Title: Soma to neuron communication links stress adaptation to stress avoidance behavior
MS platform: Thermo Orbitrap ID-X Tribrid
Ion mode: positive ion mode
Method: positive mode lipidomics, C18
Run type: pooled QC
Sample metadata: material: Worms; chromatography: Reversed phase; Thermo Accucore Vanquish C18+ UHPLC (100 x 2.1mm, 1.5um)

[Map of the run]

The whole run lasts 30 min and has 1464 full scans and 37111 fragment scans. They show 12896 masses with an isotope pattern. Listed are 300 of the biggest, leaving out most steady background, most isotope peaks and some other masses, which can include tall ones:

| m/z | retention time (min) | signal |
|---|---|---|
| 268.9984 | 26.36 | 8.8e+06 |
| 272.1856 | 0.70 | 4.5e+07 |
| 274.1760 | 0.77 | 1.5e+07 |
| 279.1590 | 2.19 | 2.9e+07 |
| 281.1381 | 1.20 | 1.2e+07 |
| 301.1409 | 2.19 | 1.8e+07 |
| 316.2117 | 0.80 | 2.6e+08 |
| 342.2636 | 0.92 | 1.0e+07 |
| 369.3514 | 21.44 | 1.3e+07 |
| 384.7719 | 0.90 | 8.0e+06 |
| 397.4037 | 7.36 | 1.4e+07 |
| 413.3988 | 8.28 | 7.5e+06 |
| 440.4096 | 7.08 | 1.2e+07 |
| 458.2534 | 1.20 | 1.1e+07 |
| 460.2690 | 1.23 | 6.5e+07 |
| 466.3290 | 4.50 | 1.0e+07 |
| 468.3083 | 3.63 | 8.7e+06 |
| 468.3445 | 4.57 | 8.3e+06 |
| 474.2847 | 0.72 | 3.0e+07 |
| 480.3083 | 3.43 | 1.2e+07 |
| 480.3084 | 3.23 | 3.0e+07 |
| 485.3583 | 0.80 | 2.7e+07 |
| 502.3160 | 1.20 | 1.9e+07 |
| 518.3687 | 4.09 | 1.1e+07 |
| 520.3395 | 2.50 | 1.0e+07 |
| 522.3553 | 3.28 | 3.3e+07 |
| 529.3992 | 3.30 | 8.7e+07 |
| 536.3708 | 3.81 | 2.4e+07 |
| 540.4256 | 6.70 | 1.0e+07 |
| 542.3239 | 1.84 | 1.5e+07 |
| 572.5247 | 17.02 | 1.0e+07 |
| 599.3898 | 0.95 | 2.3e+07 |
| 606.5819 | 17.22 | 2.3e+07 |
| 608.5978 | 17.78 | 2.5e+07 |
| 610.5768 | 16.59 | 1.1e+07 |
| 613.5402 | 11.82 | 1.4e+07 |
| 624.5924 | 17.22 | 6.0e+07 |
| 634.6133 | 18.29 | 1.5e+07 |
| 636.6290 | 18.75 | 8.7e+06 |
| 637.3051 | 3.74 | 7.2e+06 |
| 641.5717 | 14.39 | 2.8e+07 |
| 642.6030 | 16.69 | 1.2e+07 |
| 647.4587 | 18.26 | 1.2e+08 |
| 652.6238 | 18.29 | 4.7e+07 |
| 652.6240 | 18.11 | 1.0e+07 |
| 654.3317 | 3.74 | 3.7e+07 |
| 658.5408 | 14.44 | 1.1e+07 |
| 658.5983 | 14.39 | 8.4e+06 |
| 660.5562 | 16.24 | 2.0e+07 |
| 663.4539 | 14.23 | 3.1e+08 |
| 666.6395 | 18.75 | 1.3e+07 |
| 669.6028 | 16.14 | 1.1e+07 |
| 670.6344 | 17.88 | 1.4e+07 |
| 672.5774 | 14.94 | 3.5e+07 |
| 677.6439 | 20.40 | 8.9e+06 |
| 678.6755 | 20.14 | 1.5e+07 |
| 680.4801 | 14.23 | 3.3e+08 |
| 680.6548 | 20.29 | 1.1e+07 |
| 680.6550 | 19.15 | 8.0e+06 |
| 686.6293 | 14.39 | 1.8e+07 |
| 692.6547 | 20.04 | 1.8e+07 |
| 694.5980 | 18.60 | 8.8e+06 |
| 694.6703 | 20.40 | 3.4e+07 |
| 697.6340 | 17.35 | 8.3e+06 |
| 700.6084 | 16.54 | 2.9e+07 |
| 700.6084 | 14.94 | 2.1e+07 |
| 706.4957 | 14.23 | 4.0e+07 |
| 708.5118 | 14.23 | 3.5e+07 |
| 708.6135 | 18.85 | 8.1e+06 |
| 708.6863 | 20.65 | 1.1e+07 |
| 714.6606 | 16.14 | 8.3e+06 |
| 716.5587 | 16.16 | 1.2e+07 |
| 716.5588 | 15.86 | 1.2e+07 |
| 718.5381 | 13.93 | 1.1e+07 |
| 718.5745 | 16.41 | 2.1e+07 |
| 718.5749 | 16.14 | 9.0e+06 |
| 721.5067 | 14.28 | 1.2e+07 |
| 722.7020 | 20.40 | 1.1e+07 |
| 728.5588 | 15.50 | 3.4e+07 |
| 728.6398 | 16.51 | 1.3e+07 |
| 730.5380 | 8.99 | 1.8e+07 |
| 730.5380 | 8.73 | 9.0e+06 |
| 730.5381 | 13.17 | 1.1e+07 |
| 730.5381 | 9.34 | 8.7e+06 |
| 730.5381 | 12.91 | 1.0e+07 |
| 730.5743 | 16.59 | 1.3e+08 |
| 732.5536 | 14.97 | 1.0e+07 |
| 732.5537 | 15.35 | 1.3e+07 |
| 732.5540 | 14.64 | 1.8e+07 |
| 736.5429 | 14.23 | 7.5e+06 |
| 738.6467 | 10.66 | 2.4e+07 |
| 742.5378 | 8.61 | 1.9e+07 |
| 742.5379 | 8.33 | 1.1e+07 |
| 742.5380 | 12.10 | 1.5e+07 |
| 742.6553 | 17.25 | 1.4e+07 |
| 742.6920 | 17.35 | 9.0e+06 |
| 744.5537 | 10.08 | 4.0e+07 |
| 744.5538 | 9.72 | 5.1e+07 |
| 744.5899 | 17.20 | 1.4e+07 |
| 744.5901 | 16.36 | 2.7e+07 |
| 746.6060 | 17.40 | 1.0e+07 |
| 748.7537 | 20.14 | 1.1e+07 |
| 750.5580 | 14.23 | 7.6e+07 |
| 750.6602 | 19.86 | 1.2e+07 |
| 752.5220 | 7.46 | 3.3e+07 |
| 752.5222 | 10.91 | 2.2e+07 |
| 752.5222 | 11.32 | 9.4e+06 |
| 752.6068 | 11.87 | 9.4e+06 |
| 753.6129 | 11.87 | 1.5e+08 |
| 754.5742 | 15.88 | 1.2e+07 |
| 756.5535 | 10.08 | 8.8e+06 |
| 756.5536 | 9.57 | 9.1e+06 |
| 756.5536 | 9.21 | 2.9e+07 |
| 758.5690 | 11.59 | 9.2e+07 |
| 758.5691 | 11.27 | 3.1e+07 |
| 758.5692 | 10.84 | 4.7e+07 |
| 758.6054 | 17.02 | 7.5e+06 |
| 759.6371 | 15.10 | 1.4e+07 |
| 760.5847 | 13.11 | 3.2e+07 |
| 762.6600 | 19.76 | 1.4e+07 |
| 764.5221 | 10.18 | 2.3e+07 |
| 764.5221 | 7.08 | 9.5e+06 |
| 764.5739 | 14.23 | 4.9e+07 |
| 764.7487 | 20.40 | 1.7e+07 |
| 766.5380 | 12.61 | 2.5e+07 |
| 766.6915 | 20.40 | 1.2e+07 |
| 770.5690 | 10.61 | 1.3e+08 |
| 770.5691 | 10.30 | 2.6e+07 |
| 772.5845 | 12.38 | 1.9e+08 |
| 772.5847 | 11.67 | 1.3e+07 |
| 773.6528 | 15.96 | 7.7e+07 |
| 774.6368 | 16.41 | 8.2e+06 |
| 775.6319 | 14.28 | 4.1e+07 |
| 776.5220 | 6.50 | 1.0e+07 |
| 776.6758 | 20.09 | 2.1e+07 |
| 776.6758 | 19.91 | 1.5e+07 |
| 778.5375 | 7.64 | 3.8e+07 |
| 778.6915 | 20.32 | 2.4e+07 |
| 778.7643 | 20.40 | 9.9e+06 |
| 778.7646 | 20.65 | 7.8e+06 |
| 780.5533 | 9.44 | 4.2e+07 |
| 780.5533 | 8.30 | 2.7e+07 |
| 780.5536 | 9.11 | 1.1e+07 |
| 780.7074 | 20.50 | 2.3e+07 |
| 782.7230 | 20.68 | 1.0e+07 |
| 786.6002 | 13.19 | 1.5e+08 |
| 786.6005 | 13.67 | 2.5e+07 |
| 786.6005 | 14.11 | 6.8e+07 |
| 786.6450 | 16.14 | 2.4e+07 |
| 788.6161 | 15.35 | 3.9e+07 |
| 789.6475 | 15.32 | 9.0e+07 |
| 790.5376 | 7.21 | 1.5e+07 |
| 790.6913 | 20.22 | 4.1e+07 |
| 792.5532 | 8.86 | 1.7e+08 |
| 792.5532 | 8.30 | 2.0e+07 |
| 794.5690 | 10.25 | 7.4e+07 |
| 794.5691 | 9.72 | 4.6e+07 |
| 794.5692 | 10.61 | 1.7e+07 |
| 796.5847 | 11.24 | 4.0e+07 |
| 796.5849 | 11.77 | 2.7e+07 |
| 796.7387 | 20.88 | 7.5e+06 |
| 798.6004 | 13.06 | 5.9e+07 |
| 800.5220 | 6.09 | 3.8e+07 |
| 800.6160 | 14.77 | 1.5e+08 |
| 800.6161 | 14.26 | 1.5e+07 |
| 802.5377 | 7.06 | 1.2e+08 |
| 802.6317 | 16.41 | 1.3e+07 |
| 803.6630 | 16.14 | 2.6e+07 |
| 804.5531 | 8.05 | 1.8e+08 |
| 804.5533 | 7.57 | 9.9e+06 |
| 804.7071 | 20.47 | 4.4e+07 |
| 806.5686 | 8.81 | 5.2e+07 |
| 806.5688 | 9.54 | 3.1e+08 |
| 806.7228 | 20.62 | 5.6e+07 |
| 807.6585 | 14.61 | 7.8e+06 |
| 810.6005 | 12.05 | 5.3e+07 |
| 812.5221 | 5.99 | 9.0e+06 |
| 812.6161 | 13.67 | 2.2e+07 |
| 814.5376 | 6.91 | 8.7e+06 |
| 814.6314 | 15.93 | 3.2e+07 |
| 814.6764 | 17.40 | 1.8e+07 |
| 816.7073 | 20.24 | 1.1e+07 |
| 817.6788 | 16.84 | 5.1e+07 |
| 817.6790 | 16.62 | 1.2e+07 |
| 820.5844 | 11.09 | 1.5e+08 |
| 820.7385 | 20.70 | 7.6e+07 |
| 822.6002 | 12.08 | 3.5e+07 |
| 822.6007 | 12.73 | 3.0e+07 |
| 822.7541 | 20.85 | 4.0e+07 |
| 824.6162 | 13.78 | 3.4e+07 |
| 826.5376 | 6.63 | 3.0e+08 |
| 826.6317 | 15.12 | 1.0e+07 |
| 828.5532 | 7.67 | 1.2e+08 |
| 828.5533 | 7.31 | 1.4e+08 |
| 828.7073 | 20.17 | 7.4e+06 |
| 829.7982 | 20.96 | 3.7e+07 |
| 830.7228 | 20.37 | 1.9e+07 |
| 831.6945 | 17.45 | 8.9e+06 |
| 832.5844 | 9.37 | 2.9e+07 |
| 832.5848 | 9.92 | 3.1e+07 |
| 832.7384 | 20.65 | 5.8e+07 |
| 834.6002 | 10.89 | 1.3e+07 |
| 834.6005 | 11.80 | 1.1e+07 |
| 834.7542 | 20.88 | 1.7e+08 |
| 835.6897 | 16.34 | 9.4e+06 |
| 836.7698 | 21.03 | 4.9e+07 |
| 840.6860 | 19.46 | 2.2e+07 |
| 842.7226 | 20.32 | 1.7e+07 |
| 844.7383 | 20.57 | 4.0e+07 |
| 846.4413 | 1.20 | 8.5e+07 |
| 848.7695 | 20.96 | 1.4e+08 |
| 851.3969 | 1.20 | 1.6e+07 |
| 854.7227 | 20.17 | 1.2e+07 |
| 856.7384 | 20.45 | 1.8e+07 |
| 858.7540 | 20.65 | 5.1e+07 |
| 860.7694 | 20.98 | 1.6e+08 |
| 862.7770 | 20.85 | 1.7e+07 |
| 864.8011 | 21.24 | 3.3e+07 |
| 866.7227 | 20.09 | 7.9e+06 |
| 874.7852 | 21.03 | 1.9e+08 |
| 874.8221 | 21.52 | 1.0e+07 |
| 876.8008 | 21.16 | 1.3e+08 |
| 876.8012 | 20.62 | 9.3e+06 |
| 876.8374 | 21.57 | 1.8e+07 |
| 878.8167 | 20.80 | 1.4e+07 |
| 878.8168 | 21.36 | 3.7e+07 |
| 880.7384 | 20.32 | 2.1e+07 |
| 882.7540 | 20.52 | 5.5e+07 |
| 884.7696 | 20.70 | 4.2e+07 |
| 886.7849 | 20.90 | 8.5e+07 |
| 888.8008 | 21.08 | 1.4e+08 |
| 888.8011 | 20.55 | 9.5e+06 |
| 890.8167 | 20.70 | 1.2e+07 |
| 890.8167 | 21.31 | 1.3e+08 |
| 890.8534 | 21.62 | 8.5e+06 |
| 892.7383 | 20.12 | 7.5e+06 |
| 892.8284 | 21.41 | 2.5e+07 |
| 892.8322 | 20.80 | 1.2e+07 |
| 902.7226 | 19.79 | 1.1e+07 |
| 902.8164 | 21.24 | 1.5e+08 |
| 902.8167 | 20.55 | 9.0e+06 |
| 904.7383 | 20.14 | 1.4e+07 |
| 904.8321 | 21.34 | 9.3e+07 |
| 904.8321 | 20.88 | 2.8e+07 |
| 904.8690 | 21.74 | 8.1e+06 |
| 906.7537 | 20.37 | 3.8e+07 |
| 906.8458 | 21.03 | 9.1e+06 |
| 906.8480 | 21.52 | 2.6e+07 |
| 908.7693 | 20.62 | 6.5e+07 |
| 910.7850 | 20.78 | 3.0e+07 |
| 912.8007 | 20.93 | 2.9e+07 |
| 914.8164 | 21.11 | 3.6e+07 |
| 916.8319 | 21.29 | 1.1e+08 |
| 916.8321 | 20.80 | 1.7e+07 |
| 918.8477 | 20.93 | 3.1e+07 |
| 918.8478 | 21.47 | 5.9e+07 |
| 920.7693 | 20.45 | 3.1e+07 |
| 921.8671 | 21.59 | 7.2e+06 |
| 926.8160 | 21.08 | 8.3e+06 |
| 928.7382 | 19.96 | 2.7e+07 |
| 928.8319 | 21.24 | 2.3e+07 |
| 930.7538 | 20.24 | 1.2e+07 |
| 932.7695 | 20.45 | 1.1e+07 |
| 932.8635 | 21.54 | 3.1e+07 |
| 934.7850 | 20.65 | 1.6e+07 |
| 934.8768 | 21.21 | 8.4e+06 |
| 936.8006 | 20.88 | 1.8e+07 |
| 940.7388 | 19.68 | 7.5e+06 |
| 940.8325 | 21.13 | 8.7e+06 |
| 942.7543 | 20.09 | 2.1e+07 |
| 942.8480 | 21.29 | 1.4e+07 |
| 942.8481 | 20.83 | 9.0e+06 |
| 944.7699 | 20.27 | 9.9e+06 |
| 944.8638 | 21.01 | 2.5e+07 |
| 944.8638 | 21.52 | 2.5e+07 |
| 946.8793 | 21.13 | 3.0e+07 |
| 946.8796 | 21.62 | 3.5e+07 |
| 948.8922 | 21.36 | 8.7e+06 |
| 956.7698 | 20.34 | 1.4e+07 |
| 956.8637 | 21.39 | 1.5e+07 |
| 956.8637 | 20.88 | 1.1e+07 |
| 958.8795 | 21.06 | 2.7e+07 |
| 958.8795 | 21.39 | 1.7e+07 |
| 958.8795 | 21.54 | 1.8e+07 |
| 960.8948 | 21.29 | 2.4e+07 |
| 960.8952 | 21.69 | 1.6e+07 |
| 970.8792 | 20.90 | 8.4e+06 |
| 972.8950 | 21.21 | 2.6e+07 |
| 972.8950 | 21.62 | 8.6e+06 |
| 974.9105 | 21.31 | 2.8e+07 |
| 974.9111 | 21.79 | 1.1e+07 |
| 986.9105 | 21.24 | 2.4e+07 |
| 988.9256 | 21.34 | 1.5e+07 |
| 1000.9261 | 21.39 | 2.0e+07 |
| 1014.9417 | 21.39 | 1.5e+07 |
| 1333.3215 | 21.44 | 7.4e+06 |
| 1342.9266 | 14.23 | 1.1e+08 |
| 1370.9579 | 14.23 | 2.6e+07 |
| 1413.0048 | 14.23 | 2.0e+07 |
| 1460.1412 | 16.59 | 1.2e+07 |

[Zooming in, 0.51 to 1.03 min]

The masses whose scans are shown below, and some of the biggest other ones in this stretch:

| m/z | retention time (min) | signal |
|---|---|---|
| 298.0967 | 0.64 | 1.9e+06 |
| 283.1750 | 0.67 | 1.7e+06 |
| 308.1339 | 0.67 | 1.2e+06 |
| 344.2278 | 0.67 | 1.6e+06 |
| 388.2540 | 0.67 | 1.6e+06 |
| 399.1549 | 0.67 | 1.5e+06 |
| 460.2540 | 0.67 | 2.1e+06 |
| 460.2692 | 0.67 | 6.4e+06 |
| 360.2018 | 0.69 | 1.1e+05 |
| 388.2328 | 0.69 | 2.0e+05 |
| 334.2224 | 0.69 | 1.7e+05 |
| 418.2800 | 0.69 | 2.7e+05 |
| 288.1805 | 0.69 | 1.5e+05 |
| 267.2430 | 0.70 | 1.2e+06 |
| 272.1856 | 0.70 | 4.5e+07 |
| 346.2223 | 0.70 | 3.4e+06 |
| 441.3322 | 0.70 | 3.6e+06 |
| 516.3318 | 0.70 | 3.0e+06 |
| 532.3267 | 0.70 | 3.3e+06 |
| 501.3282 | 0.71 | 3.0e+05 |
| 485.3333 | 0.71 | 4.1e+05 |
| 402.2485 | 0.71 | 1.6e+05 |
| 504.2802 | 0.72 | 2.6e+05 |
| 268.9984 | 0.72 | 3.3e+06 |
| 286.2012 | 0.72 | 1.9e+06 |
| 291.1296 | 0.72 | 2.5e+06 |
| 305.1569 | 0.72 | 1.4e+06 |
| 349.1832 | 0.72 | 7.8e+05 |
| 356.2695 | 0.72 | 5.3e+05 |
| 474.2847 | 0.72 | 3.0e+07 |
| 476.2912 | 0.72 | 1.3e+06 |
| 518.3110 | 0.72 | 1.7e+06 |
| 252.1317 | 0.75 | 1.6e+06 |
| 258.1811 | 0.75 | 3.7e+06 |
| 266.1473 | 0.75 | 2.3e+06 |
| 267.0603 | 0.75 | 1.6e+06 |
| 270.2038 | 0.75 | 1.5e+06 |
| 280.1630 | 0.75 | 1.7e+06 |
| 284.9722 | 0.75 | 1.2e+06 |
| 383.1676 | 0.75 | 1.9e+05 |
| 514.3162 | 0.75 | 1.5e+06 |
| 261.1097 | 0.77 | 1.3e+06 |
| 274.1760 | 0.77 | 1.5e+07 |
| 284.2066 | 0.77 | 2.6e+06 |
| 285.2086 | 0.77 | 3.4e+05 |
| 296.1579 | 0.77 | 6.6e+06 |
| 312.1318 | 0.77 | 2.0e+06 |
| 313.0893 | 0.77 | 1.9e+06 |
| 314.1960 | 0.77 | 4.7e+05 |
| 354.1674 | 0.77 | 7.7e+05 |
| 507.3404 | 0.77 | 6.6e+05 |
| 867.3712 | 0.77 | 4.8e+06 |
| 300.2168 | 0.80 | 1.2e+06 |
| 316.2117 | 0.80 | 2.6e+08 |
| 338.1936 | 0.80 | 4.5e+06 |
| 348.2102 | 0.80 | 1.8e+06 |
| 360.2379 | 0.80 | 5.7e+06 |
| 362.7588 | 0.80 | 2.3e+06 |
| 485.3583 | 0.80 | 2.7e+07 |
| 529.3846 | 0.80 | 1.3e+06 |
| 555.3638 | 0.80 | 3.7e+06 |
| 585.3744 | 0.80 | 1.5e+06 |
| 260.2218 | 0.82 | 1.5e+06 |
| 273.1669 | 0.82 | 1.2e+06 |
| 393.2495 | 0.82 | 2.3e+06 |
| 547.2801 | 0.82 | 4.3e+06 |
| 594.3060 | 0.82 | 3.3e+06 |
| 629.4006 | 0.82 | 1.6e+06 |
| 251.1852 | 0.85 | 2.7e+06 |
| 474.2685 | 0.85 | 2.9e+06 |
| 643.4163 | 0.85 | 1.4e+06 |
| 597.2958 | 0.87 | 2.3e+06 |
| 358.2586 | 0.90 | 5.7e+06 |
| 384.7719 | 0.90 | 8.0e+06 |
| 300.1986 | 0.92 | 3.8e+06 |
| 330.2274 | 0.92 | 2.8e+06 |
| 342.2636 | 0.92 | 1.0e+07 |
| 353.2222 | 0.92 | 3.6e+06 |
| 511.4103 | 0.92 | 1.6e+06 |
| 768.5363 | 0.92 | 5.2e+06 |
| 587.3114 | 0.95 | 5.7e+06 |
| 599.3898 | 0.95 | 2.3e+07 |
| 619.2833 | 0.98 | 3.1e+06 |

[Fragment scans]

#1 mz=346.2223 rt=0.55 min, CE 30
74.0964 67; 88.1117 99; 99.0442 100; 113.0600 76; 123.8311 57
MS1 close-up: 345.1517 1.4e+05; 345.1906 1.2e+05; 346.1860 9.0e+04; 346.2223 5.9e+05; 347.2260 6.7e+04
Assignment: Ion formula probably C17H32NO6+.
Fragment ions:
- 113.0600: C6H9O2+
- 99.0442: C5H7O2+
- 88.1117: C5H14N+
- 74.0964: C4H12N+

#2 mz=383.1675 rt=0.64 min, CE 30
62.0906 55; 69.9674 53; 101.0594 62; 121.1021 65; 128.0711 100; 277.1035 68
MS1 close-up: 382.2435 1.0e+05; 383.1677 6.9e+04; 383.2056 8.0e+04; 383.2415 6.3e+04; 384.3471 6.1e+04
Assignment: Ion formula C17H28NaO8+; adduct and structure open. Another ion of the same compound would help confirm this. The spectrum may be mixed.

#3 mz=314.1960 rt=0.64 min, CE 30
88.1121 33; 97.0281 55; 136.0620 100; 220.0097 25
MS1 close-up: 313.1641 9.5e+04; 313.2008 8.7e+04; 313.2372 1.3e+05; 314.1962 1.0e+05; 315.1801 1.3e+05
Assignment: Ion formula probably C16H28NO5+. This scan alone may not settle the call. The spectrum may be mixed.

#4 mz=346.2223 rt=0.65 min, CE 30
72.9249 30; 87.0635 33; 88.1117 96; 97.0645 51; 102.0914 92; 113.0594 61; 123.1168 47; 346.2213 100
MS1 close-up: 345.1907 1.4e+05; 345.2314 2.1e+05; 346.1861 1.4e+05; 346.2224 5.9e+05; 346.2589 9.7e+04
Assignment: Ion formula probably C17H32NO6+. This scan alone may not settle the call.
Fragment ions:
- 346.2213: precursor
- 123.1168: C9H15+
- 113.0594: C6H9O2+
- 102.0914: C5H12NO+
- 97.0645: C6H9O+
- 88.1117: C5H14N+

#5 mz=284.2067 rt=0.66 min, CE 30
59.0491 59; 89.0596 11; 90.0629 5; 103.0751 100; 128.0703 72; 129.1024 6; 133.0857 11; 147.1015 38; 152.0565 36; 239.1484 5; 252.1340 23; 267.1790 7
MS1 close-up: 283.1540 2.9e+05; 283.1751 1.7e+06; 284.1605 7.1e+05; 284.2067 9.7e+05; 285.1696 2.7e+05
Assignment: Ion formula C12H30NO6+; adduct and structure open.
Fragment ions:
- 267.1790: C12H27O6+ (NH3 lost)
- 239.1484: C10H23O6+ (C2H7N lost)
- 147.1015: C7H15O3+
- 133.0857: C6H13O3+
- 103.0751: C5H11O2+
- 89.0596: C4H9O2+
- 59.0491: C3H7O+

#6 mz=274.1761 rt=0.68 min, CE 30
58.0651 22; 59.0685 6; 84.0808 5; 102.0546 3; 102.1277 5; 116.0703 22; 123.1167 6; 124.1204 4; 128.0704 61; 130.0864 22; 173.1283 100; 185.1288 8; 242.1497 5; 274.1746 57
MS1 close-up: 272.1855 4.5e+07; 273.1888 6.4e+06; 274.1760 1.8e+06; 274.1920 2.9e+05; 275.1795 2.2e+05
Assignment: Ion formula probably C12H24N3O4+.
Fragment ions:
- 274.1746: precursor
- 242.1497: C11H20N3O3+ (CH4O lost)
- 185.1288: C9H17N2O2+ (C3H7NO2 lost)
- 173.1283: C8H17N2O2+
- 130.0864: C6H12NO2+
- 128.0704: C6H10NO2+
- 123.1167: C9H15+
- 116.0703: C5H10NO2+
- 102.1277: C6H16N+
- 84.0808: C5H10N+
- 58.0651: C3H8N+

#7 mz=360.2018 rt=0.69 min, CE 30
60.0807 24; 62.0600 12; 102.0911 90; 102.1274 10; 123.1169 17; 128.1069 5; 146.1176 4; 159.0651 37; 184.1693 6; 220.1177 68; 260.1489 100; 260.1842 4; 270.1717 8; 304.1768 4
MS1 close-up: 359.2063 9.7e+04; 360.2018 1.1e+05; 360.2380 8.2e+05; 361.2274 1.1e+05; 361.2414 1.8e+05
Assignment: Ion formula probably C17H30NO7+. Another ion of the same compound would help confirm this. The spectrum may be mixed.
Fragment ions:
- 260.1489: C12H22NO5+
- 220.1177: C9H18NO5+
- 184.1693: C11H22NO+
- 159.0651: C7H11O4+
- 128.1069: C7H14NO+
- 123.1169: C9H15+
- 102.1274: C6H16N+
- 102.0911: C5H12NO+
- 62.0600: C2H8NO+
- 60.0807: C3H10N+

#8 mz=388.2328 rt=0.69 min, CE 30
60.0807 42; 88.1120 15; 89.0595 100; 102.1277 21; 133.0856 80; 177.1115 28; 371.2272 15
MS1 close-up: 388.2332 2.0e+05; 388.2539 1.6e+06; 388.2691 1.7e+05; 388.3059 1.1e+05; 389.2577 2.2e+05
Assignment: Ion formula probably C19H34NO7+. Another ion of the same compound would help confirm this. The spectrum may be mixed.
Fragment ions:
- 177.1115: C8H17O4+
- 133.0856: C6H13O3+
- 102.1277: C6H16N+
- 89.0595: C4H9O2+
- 88.1120: C5H14N+
- 60.0807: C3H10N+

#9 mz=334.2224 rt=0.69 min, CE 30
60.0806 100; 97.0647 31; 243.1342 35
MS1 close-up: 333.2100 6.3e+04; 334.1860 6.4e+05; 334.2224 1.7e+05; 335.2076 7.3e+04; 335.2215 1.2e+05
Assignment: Ion formula probably C16H32NO6+. This scan alone may not settle the call. The spectrum may be mixed.
Fragment ions:
- 97.0647: C6H9O+
- 60.0806: C3H10N+

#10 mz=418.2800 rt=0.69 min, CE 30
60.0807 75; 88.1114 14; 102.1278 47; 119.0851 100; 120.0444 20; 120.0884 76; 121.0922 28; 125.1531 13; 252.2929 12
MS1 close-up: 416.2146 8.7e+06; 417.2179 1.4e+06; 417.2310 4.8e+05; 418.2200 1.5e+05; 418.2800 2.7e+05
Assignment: Ion formula probably C21H40NO7+. This scan alone may not settle the call. The spectrum may be mixed.
Fragment ions:
- 120.0444: C7H6NO+
- 119.0851: C9H11+
- 102.1278: C6H16N+
- 88.1114: C5H14N+
- 60.0807: C3H10N+

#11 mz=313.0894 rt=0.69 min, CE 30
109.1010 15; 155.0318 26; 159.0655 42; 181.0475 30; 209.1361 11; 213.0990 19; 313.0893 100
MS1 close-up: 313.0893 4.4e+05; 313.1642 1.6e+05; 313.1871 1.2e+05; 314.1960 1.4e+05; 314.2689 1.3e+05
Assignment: C12H18NaO8+; most likely C12H18O8 as [M+Na]+. No structure assigned.
Ranked candidates for C12H18O8 [M+Na]+:
- 0.17 COC(=O)CCC(=O)OCCOC(=O)CCC(=O)OC
- 0.11 2-(2-acetyloxypropanoyloxy)ethyl 2-acetyloxypropanoate, CC(=O)OC(C)C(=O)OCCOC(=O)C(C)OC(C)=O
- 0.10 2,3-diacetyloxypropyl 2-acetyloxypropanoate, CC(=O)OCC(COC(=O)C(C)OC(C)=O)OC(C)=O
- 0.09 2-(3-acetyloxypropanoyloxy)ethyl 3-acetyloxypropanoate, CC(=O)OCCC(=O)OCCOC(=O)CCOC(C)=O
- 0.53 other
Fragment ions:
- 313.0893: precursor
- 181.0475: C7H10NaO4+
- 159.0655: C7H11O4+
- 155.0318: C5H8NaO4+
- 109.1010: C8H13+

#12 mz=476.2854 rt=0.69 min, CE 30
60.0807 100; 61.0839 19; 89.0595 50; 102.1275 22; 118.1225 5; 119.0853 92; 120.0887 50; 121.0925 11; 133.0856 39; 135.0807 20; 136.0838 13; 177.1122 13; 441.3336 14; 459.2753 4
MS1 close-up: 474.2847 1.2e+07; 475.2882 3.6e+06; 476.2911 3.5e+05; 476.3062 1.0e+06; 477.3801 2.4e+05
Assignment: Small ions: 135.0807 C9H11O+, 133.0856 C6H13O3+, 119.0853 C9H11+, 102.1275 C6H16N+, 89.0595 C4H9O2+, 60.0807 C3H10N+.

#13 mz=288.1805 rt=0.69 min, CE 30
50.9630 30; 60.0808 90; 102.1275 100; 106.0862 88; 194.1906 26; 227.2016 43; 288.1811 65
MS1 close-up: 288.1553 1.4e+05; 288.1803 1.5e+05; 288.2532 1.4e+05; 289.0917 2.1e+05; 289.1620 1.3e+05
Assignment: Ion formula probably C14H26NO5+. This scan alone may not settle the call. The spectrum may be mixed.
Fragment ions:
- 288.1811: precursor
- 106.0862: C4H12NO2+
- 102.1275: C6H16N+
- 60.0808: C3H10N+

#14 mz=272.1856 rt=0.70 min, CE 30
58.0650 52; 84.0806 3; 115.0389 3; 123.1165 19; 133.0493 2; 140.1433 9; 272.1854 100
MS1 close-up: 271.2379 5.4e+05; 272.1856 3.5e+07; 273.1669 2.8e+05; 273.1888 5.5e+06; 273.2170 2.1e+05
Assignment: Ion formula C14H26NO4+; adduct and structure open.
Fragment ions:
- 272.1854: precursor
- 140.1433: C9H18N+
- 123.1165: C9H15+
- 115.0389: C5H7O3+
- 84.0806: C5H10N+
- 58.0650: C3H8N+

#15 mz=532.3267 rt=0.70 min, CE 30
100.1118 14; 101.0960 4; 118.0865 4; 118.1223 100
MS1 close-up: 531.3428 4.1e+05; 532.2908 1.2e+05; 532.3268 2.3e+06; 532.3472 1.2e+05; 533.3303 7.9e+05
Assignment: Ion formula probably C30H46NO7+. Another ion of the same compound would help confirm this.
Fragment ions:
- 118.1223: C6H16NO+
- 118.0865: C5H12NO2+
- 100.1118: C6H14N+

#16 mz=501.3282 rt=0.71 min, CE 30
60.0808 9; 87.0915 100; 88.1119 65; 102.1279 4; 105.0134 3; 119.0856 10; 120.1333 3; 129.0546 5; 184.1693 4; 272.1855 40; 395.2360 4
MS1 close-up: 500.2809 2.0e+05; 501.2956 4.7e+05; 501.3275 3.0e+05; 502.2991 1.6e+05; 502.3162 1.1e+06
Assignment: Ranked ion formulas (unconfirmed): C24H45N4O7+ 0.38. Small ions: 119.0856 C9H11+, 88.1119 C5H14N+, 87.0915 C4H11N2+, 60.0808 C3H10N+. The spectrum may be mixed.

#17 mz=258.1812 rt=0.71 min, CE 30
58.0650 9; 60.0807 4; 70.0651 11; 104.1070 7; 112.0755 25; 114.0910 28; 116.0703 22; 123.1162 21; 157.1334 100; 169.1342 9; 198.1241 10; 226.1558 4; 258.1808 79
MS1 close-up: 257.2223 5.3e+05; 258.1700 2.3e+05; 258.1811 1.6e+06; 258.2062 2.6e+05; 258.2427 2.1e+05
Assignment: Ion formula probably C12H24N3O3+.
Fragment ions:
- 258.1808: precursor
- 198.1241: C9H16N3O2+ (C3H8O lost)
- 169.1342: C9H17N2O+ (C3H7NO2 lost)
- 157.1334: C8H17N2O+
- 123.1162: C9H15+
- 116.0703: C5H10NO2+
- 114.0910: C6H12NO+
- 112.0755: C6H10NO+
- 104.1070: C5H14NO+
- 70.0651: C4H8N+
- 58.0650: C3H8N+

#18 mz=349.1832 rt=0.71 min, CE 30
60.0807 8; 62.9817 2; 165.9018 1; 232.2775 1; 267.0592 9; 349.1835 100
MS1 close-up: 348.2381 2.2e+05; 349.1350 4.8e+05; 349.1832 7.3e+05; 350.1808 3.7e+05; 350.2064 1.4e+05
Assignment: Ion formula C14H30NaO8+; adduct and structure open. Another ion of the same compound would help confirm this.

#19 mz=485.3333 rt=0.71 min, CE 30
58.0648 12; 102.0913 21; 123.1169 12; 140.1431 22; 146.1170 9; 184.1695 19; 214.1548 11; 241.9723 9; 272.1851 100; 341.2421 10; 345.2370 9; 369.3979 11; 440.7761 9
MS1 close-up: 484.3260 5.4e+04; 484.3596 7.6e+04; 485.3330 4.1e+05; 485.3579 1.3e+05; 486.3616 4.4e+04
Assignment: Ranked ion formulas (unconfirmed): C24H45N4O6+ 0.59. The first would be C24H44N4O6 as [M+H]+. Under C24H45N4O6+: fragments: 345.2370 C17H33N2O5+, 341.2421 C18H33N2O4+, 272.1851 C14H26NO4+, 214.1548 C10H20N3O2+, 184.1695 C11H22NO+, 146.1170 C7H16NO2+, 140.1431 C9H18N+, 123.1169 C9H15+, 102.0913 C5H12NO+, 58.0648 C3H8N+.

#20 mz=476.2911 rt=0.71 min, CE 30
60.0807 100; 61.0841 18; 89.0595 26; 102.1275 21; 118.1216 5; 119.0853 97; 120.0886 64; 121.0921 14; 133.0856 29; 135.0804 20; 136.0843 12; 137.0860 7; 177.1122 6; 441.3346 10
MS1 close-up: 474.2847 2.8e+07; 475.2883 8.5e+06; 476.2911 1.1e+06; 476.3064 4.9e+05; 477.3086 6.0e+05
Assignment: Small ions: 135.0804 C9H11O+, 133.0856 C6H13O3+, 119.0853 C9H11+, 102.1275 C6H16N+, 89.0595 C4H9O2+, 60.0807 C3H10N+.

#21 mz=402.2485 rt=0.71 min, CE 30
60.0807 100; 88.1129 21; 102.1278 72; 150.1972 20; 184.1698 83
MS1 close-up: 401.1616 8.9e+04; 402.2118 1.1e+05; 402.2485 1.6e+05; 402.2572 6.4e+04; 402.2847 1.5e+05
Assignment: Ion formula probably C20H36NO7+. Another ion of the same compound would help confirm this. The spectrum may be mixed.
Fragment ions:
- 184.1698: C11H22NO+
- 102.1278: C6H16N+
- 88.1129: C5H14N+
- 60.0807: C3H10N+

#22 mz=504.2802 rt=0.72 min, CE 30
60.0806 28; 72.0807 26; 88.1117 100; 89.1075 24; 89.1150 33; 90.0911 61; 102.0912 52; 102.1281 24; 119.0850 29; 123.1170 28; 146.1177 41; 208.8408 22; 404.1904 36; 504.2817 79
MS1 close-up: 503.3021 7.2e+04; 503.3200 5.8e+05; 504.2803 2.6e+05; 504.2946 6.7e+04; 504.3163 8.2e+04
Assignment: Ranked ion formulas (unconfirmed): C24H42NO10+ 0.76. Under C24H42NO10+: peaks explained: 404.1904 C18H30NO9+, 123.1170 C9H15+, 119.0850 C9H11+. The spectrum may be mixed.

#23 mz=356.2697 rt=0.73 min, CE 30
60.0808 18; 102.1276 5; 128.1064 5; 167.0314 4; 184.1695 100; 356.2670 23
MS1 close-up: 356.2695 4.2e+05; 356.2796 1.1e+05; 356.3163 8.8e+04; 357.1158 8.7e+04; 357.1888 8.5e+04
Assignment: C22H34N3O+ fits the precursor's mass; [M+H]+ of C22H33N3O. Structure not assigned.
Fragment ions:
- 356.2670: precursor
- 184.1695: C11H22NO+
- 128.1064: C7H14NO+
- 102.1276: C6H16N+
- 60.0808: C3H10N+

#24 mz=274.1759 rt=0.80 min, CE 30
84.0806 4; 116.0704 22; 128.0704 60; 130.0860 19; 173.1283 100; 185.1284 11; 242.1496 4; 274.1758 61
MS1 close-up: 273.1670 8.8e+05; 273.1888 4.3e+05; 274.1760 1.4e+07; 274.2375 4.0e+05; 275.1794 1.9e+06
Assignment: Ion formula probably C12H24N3O4+.
Fragment ions:
- 274.1758: precursor
- 185.1284: C9H17N2O2+ (C3H7NO2 lost)
- 173.1283: C8H17N2O2+
- 130.0860: C6H12NO2+
- 128.0704: C6H10NO2+
- 116.0704: C5H10NO2+
- 84.0806: C5H10N+

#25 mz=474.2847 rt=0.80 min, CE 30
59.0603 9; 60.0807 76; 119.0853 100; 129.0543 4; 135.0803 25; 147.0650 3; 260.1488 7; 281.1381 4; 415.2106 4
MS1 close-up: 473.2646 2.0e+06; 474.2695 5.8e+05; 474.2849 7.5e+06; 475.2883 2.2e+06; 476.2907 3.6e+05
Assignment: Ion formula probably C27H40NO6+.
Fragment ions:
- 415.2106: C24H31O6+ (C3H9N lost)
- 260.1488: C12H22NO5+
- 135.0803: C9H11O+
- 119.0853: C9H11+
- 60.0807: C3H10N+

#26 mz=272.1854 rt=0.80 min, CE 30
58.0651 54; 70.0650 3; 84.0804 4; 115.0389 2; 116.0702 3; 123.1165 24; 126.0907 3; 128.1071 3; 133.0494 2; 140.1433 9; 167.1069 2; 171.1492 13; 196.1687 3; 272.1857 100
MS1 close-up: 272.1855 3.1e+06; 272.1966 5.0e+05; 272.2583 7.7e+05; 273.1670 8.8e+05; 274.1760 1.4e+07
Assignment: C14H26NO4+; most likely C14H25NO4 as [M+H]+. No structure assigned.
Ranked candidates for C14H25NO4 [M+H]+:
- 0.25 COC(=O)CCC(=O)OC1CC(C)(C)NC(C)(C)C1
- 0.23 CC1(C)CC(OC(=O)CCCC(=O)O)CC(C)(C)N1
- 0.04 CC(CC(=O)OC1CC(C)(C)NC(C)(C)C1)C(=O)O
- 0.48 other
Fragment ions:
- 272.1857: precursor
- 196.1687: C12H22NO+ (C2H4O3 lost)
- 140.1433: C9H18N+
- 133.0494: C5H9O4+
- 128.1071: C7H14NO+
- 126.0907: C7H12NO+
- 123.1165: C9H15+
- 116.0702: C5H10NO2+
- 115.0389: C5H7O3+
- 84.0804: C5H10N+
- 70.0650: C4H8N+
- 58.0651: C3H8N+

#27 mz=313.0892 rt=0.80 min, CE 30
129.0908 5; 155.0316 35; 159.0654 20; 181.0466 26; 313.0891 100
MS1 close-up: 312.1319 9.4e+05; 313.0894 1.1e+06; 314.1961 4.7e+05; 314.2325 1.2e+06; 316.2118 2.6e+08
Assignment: C12H18NaO8+; most likely C12H18O8 as [M+Na]+. No structure assigned.
Ranked candidates for C12H18O8 [M+Na]+:
- 0.17 COC(=O)CCC(=O)OCCOC(=O)CCC(=O)OC
- 0.11 2-(2-acetyloxypropanoyloxy)ethyl 2-acetyloxypropanoate, CC(=O)OC(C)C(=O)OCCOC(=O)C(C)OC(C)=O
- 0.10 2,3-diacetyloxypropyl 2-acetyloxypropanoate, CC(=O)OCC(COC(=O)C(C)OC(C)=O)OC(C)=O
- 0.09 2-(3-acetyloxypropanoyloxy)ethyl 3-acetyloxypropanoate, CC(=O)OCCC(=O)OCCOC(=O)CCOC(C)=O
- 0.53 other
Fragment ions:
- 313.0891: precursor
- 181.0466: C7H10NaO4+
- 159.0654: C7H11O4+
- 155.0316: C5H8NaO4+
- 129.0908: C7H13O2+

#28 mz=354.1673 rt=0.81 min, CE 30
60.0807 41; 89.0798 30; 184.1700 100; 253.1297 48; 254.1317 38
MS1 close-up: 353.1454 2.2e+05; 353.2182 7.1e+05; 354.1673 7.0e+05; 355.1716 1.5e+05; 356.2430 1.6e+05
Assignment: [M+K]+ of C16H29NO5; a weak lead is COC(=O)CCC(=O)OCCN1C(C)(C)CC(O)CC1(C)C or something close to it. Another ion of the same compound would help confirm this.
Fragment ions:
- 184.1700: C11H22NO+
- 60.0807: C3H10N+

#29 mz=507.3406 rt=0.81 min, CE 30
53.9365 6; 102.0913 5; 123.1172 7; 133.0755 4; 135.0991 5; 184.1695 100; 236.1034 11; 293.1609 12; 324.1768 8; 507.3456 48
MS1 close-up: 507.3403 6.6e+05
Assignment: C26H48N2NaO6+; most likely C26H48N2O6 as [M+Na]+. No structure assigned. Another ion of the same compound would help confirm this.
Fragment ions:
- 507.3456: precursor
- 324.1768: C15H27NNaO5+
- 184.1695: C11H22NO+
- 133.0755: C8H9N2+
- 123.1172: C9H15+
- 102.0913: C5H12NO+

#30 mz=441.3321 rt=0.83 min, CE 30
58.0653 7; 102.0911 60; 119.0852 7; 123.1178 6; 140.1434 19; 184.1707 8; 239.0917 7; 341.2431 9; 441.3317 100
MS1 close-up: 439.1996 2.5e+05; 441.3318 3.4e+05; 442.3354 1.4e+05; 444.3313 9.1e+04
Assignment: C24H45N2O5+; most likely C24H44N2O5 as [M+H]+. No structure assigned.
Ranked candidates for C24H44N2O5 [M+H]+:
- 0.12 CC1(C)CC(OC(=O)CCC(=O)OC2CC(C)(C)N(CCO)C(C)(C)C2)CC(C)(C)N1 (in silico)
- 0.88 other
Fragment ions:
- 441.3317: precursor
- 341.2431: C18H33N2O4+
- 239.0917: C12H15O5+
- 140.1434: C9H18N+
- 119.0852: C9H11+
- 102.0911: C5H12NO+
- 58.0653: C3H8N+

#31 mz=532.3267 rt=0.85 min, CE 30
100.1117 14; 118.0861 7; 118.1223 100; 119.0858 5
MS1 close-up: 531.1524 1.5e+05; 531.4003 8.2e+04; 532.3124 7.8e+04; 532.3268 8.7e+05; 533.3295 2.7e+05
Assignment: Ion formula probably C30H46NO7+. Another ion of the same compound would help confirm this.
Fragment ions:
- 119.0858: C9H11+
- 118.1223: C6H16NO+
- 118.0861: C5H12NO2+
- 100.1117: C6H14N+

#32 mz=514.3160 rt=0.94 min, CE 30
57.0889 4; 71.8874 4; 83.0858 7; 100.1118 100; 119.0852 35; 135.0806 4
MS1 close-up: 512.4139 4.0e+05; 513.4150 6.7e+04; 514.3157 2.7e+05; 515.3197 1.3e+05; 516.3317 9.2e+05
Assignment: Ion formula probably C30H44NO6+.
Fragment ions:
- 135.0806: C9H11O+
- 119.0852: C9H11+
- 100.1118: C6H14N+
- 83.0858: C6H11+

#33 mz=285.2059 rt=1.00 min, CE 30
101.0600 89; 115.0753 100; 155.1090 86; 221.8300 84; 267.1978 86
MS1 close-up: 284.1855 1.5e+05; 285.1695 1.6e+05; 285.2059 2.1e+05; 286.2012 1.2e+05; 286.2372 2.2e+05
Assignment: Ion formula probably C16H29O4+.

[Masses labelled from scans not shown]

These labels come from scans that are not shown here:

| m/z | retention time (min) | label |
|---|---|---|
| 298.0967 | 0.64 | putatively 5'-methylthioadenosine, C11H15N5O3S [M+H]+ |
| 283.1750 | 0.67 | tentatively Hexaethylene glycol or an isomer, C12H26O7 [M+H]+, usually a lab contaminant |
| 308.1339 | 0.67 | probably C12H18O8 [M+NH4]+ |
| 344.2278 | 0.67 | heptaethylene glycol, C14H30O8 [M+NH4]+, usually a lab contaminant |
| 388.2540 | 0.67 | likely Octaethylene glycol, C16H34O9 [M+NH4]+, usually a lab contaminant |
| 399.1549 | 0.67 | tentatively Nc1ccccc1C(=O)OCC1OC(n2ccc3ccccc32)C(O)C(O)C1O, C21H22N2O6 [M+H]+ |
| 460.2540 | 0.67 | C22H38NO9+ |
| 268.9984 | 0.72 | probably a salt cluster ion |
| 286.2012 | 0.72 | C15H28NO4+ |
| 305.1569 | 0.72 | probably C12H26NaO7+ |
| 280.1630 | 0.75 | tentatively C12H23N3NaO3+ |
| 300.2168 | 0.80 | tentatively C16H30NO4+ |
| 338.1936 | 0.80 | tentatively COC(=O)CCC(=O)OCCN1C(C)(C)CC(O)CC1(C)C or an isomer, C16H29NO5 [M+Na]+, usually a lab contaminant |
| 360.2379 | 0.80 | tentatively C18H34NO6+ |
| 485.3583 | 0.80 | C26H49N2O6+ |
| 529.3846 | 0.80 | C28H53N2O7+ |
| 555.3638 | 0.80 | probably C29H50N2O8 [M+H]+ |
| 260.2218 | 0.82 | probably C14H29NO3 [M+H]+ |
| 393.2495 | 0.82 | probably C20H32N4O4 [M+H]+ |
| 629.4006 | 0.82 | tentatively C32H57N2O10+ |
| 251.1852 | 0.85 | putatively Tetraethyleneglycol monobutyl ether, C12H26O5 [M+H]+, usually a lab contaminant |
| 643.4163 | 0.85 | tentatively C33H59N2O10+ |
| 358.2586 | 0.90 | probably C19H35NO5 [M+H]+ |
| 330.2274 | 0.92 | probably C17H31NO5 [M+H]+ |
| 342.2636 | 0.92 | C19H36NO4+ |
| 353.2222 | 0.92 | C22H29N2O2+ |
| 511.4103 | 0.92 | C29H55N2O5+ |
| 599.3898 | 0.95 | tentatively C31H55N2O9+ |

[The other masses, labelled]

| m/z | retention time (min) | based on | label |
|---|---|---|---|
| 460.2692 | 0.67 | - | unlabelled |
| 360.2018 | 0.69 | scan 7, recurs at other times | tentatively C17H30NO7+ (the spectrum may be mixed) (perhaps background, or a peak's tail) |
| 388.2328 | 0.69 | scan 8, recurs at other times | tentatively C19H34NO7+ (the spectrum may be mixed) (perhaps background, or a peak's tail) |
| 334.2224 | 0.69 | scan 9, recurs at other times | tentatively C16H32NO6+ (the spectrum may be mixed) (perhaps background, or a peak's tail) |
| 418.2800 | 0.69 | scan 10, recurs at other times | tentatively C21H40NO7+ (the spectrum may be mixed) (perhaps background, or a peak's tail) |
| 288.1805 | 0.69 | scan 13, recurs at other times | tentatively C14H26NO5+ (the spectrum may be mixed) (perhaps background, or a peak's tail) |
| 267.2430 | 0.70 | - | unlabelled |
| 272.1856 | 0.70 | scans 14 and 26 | probably C14H25NO4 [M+H]+ |
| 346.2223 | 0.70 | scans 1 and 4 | tentatively C17H32NO6+ |
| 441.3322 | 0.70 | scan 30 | probably C24H44N2O5 [M+H]+ |
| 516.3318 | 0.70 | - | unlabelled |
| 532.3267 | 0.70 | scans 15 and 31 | tentatively C30H46NO7+ |
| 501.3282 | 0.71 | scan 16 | unlabelled |
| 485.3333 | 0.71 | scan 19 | unlabelled |
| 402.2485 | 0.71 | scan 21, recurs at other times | tentatively C20H36NO7+ (the spectrum may be mixed) (perhaps background, or a peak's tail) |
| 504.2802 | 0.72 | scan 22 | unlabelled |
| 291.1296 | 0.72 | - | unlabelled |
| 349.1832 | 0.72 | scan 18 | probably C14H30NaO8+ |
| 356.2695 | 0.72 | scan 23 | probably C22H33N3O [M+H]+ |
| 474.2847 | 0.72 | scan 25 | tentatively C27H40NO6+ |
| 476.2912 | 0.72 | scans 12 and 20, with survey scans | probably an isotope peak of 474.2847 |
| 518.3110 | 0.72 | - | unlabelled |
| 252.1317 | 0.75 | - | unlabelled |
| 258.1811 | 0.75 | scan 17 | tentatively C12H24N3O3+ |
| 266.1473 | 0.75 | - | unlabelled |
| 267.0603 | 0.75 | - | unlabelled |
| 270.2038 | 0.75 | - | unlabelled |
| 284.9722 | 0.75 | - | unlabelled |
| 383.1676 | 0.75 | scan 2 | probably C17H28NaO8+ (the spectrum may be mixed) |
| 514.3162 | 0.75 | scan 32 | tentatively C30H44NO6+ |
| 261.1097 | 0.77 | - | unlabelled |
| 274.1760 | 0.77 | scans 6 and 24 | tentatively C12H24N3O4+, which with 296.1579 and 312.1318 fits [M+H]+ of C12H23N3O4 |
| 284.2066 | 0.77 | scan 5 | C12H30NO6+ |
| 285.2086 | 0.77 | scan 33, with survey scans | probably an isotope peak of 284.2066, and not the ion that its scan alone suggests |
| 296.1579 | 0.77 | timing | probably [M+Na]+ of the molecule that gives 274.1760 (tentatively C12H23N3O4) |
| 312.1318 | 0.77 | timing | probably [M+K]+ of the molecule that gives 274.1760 (tentatively C12H23N3O4) |
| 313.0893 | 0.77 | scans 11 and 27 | probably C12H18O8 [M+Na]+ |
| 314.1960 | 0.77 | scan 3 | tentatively C16H28NO5+ (the spectrum may be mixed) |
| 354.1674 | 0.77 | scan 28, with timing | probably [M+K]+ of the molecule that gives 338.1936 (tentatively COC(=O)CCC(=O)OCCN1C(C)(C)CC(O)CC1(C)C or an isomer), usually a lab contaminant |
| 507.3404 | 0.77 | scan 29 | probably C26H48N2O6 [M+Na]+ |
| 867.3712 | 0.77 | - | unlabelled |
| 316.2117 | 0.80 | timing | probably [M+H]+ of the molecule that gives 338.1936 (tentatively COC(=O)CCC(=O)OCCN1C(C)(C)CC(O)CC1(C)C or an isomer), usually a lab contaminant |
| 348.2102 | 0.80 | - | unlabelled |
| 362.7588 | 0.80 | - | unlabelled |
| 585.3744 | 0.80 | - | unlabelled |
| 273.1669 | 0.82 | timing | probably [M+Na]+ of the molecule that gives 251.1852 (putatively Tetraethyleneglycol monobutyl ether), usually a lab contaminant |
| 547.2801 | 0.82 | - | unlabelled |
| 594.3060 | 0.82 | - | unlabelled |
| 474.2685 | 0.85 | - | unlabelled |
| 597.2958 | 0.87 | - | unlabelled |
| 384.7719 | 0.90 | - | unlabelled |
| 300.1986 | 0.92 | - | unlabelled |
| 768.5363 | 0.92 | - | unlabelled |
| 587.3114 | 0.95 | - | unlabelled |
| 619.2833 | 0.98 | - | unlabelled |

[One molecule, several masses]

- At 0.77 min, 3 masses probably come from one molecule, C12H23N3O4: 274.1760 [M+H]+, 296.1579 [M+Na]+ and 312.1318 [M+K]+.
- At 0.80 min, 3 masses probably come from one molecule, tentatively COC(=O)CCC(=O)OCCN1C(C)(C)CC(O)CC1(C)C or an isomer (C16H29NO5), usually a lab contaminant: 338.1936 [M+Na]+, 316.2117 [M+H]+ and 354.1674 [M+K]+.
- At 0.85 min, 2 masses probably come from one molecule, putatively Tetraethyleneglycol monobutyl ether (C12H26O5), usually a lab contaminant: 251.1852 [M+H]+ and 273.1669 [M+Na]+.